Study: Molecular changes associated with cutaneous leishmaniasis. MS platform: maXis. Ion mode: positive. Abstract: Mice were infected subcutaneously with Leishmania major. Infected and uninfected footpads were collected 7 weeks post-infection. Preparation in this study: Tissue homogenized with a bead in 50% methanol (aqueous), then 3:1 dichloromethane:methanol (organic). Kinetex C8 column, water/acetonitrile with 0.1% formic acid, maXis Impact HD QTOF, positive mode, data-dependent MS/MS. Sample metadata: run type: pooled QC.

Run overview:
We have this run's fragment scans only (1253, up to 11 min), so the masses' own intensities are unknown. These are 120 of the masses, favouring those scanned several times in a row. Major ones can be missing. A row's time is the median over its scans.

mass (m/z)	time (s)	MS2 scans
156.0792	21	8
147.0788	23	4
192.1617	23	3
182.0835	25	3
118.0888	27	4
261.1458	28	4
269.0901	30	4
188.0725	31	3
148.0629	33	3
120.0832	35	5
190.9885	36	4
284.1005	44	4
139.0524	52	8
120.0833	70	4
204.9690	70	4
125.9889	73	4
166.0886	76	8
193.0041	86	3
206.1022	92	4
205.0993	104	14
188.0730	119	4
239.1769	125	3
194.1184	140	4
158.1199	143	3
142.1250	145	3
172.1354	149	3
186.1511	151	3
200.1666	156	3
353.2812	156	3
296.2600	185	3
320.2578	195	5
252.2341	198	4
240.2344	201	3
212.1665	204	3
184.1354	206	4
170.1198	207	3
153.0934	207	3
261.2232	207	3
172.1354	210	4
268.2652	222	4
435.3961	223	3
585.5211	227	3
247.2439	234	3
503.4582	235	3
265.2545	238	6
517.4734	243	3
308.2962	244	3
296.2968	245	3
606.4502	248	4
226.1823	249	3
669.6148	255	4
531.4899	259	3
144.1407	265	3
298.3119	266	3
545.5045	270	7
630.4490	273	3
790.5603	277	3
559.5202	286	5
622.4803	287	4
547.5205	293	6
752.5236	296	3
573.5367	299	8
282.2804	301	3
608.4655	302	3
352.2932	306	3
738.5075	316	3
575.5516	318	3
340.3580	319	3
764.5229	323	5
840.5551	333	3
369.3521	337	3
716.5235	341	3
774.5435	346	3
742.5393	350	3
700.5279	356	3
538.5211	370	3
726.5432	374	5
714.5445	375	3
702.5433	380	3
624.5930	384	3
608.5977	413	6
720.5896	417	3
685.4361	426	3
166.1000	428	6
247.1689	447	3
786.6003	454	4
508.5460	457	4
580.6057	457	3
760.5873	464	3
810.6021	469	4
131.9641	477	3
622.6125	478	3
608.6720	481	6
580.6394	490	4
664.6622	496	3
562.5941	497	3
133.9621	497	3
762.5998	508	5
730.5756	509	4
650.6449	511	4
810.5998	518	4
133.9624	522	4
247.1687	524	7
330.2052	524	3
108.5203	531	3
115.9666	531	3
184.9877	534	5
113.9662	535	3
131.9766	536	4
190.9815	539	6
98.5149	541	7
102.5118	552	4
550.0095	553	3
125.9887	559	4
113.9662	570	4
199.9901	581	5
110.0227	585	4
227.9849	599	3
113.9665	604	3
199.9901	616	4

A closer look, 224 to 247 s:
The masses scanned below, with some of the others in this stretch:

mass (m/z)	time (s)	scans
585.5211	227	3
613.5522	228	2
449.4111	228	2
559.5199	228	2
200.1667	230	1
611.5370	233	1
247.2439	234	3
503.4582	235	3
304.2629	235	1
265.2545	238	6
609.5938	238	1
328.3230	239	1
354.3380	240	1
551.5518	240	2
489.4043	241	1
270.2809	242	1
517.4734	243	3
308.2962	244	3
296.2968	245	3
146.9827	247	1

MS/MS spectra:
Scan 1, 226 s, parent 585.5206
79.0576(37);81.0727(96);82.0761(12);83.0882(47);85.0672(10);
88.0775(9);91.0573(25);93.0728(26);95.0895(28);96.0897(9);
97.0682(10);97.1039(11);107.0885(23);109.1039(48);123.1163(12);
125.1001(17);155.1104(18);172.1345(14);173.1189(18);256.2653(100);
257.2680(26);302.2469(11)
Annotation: Fragments with one fitting formula: 172.1345 C9H18NO2+. No confident formula. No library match.

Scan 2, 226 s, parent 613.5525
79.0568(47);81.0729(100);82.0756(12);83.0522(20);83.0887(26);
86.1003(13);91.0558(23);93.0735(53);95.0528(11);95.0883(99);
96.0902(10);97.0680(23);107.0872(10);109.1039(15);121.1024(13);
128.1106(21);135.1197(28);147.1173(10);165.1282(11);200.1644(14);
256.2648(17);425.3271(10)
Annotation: Fragments with one fitting formula: 147.1173 C11H15+, 121.1024 C9H13+. No confident formula. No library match.

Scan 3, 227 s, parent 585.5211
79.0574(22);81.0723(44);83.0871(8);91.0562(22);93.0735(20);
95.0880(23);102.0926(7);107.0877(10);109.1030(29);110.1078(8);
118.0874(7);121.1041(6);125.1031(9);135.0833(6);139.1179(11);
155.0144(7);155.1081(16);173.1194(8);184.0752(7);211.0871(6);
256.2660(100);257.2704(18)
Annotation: Fragments with one fitting formula: 155.1081 C9H15O2+, 118.0874 C5H12NO2+, 102.0926 C5H12NO+. No confident formula. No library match.

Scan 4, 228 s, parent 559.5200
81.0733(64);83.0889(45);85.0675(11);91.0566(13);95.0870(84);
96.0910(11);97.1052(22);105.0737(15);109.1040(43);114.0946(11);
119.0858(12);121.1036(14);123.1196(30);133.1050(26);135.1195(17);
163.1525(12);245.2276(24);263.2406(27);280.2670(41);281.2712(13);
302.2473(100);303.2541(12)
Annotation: Ion formula probably C36H67N2O2+. This scan alone may not settle the call. Some main peaks are unassigned, so the spectrum may be mixed.

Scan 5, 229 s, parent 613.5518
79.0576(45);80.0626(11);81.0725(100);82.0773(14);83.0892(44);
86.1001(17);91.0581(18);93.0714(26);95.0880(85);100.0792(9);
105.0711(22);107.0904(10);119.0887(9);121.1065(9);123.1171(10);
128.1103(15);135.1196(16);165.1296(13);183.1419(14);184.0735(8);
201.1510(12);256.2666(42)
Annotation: Fragments with one fitting formula: 123.1171 C9H15+, 105.0711 C8H9+. No confident formula. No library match.

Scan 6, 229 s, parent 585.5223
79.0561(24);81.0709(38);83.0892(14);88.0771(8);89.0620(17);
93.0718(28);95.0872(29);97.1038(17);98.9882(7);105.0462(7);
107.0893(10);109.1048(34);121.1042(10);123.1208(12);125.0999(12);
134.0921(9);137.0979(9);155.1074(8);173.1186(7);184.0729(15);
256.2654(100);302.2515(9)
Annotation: Ion formula probably C39H69O3+. Some main peaks are unassigned, so the spectrum may be mixed.

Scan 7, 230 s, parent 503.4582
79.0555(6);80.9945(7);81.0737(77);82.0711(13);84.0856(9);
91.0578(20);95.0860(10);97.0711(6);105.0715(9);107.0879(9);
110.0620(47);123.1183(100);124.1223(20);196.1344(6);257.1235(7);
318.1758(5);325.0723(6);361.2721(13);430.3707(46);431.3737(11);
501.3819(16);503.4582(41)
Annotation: Fragments with one fitting formula: 95.0860 C7H11+, 79.0555 C6H7+. No confident formula. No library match.

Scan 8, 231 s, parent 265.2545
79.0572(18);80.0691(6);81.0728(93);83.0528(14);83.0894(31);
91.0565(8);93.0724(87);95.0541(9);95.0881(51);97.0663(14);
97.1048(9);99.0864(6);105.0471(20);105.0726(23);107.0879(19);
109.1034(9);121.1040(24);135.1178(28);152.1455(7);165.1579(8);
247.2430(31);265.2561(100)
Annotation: Fragments with one fitting formula: 135.1178 C10H15+. No confident formula. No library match.

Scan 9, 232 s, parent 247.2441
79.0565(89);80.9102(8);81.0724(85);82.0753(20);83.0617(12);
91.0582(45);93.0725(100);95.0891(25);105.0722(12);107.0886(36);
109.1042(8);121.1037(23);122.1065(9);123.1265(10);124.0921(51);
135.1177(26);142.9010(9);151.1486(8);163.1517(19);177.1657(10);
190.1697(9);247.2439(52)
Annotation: Fragments with one fitting formula: 151.1486 C11H19+, 135.1177 C10H15+. No confident formula. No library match.

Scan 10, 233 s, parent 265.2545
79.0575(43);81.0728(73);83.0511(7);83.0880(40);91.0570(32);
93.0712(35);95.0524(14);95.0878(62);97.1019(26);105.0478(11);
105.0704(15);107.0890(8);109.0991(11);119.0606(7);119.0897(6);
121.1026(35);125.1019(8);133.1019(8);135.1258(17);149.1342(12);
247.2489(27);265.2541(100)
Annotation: Composition C18H33O+; not identified further. Some main peaks are unassigned, so the spectrum may be mixed.

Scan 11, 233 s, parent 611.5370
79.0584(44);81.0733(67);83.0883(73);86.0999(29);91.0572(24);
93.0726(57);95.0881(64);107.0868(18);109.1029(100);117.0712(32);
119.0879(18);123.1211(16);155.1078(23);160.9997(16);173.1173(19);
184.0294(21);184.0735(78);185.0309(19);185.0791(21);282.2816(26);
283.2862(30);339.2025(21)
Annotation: Fragments with one fitting formula: 155.1078 C9H15O2+, 117.0712 C9H9+, 107.0868 C8H11+. No confident formula. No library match.

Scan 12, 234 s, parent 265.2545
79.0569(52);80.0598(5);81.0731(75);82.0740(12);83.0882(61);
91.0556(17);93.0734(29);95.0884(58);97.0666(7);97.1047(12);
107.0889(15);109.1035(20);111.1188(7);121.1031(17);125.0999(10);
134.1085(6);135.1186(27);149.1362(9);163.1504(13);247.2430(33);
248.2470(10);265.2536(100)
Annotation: Composition C18H33O+; not identified further. Some main peaks are unassigned, so the spectrum may be mixed.

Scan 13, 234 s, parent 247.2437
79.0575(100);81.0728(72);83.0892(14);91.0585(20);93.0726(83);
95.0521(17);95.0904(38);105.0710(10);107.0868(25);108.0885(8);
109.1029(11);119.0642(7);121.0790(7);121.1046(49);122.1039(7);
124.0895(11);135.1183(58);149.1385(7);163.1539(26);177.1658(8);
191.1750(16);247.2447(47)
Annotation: Ion formula probably C18H31+. May be an in-source fragment. Some main peaks are unassigned, so the spectrum may be mixed.

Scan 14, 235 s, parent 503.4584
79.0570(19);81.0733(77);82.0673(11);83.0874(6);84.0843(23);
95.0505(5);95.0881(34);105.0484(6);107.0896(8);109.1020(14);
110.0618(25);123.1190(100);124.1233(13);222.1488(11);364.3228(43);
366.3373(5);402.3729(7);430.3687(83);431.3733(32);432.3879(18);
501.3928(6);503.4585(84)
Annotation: Fragments with one fitting formula: 109.1020 C8H13+, 95.0505 C6H7O+. No confident formula. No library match.

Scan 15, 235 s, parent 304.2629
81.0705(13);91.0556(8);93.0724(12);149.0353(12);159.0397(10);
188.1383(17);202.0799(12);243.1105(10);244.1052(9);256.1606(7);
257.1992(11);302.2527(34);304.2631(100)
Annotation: Ion formula probably C18H35NNaO+. This ion alone may not settle the call.

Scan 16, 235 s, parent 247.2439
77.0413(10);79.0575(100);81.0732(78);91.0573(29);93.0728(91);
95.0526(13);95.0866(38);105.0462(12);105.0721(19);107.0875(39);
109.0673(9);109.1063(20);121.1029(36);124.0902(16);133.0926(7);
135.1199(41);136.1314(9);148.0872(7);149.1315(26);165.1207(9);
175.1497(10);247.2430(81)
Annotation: Ion formula probably C18H31+. May be an in-source fragment. Some main peaks are unassigned, so the spectrum may be mixed.

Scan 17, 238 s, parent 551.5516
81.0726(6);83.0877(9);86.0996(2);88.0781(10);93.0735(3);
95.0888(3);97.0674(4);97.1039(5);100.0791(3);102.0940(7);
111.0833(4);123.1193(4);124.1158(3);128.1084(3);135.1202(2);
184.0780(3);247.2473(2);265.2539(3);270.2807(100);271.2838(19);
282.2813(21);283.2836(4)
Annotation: Ion formula probably C35H71N2O2+. This scan alone may not settle the call.

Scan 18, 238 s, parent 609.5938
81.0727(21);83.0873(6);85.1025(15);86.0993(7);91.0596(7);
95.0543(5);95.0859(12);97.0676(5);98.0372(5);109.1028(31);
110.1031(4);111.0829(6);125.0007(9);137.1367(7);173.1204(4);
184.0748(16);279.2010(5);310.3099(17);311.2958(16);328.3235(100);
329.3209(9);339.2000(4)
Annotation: Fragments with one fitting formula: 95.0859 C7H11+, 85.1025 C6H13+. No confident formula. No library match.

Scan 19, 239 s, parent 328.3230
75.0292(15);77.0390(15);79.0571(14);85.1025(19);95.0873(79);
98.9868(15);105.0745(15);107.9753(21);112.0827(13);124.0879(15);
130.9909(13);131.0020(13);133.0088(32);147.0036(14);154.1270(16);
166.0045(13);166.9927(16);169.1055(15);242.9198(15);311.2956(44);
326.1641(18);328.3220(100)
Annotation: Mass differences fit NH3 to 311.2956. Fragments with one fitting formula: 85.1025 C6H13+, 77.0390 C6H5+. No confident formula. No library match.

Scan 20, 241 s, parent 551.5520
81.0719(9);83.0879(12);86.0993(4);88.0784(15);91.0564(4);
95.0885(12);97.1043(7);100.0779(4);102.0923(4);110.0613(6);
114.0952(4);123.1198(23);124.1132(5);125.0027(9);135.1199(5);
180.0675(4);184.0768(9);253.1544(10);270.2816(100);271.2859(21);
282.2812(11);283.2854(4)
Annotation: Ion formula probably C35H71N2O2+.

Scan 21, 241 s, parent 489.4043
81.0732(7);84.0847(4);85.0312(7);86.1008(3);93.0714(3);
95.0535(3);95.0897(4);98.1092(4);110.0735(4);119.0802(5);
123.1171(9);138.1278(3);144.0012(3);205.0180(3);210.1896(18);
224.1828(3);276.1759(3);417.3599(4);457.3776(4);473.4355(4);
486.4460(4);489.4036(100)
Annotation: Mass differences fit CH4O to 457.3776. Fragments with one fitting formula: 138.1278 C9H16N+, 123.1171 C9H15+. No confident formula. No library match.

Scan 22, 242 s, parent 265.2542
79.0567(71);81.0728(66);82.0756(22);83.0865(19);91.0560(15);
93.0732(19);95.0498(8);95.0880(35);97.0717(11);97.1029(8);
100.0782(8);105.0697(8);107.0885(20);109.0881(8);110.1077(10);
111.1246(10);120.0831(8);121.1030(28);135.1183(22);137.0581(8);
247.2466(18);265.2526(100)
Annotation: Composition C18H33O+; not identified further. Some main peaks are unassigned, so the spectrum may be mixed.

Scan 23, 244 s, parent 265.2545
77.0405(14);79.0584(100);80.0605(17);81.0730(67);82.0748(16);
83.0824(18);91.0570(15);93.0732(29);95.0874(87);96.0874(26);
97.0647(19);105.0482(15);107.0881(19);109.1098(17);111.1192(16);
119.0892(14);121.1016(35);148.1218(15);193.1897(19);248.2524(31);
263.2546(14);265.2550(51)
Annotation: Ion formula probably C18H33O+. This scan alone may not settle the call. Some main peaks are unassigned, so the spectrum may be mixed.

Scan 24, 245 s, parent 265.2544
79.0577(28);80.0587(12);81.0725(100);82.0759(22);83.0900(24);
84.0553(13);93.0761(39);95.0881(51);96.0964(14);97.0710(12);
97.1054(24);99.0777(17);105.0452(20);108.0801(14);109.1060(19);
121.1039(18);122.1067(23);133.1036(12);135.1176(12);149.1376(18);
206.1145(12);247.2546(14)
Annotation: Fragments with one fitting formula: 135.1176 C10H15+. No confident formula. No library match.

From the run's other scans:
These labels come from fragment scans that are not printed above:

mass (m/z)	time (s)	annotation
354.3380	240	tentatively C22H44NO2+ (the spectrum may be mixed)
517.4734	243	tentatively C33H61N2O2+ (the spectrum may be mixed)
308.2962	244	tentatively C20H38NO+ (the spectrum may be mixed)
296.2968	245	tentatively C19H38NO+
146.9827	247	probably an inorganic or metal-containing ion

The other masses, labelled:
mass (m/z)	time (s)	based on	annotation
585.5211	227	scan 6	tentatively C39H69O3+ (the spectrum may be mixed)
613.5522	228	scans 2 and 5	unknown
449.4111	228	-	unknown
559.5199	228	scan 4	tentatively C36H67N2O2+ (the spectrum may be mixed)
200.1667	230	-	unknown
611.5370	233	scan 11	unknown
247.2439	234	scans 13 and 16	tentatively C18H31+ (the spectrum may be mixed)
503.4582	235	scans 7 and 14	unknown
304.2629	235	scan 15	tentatively C18H35NNaO+
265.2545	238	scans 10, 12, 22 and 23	probably C18H33O+ (the spectrum may be mixed)
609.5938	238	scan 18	unknown
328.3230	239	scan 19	unknown
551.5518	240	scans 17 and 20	tentatively C35H71N2O2+
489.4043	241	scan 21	unknown
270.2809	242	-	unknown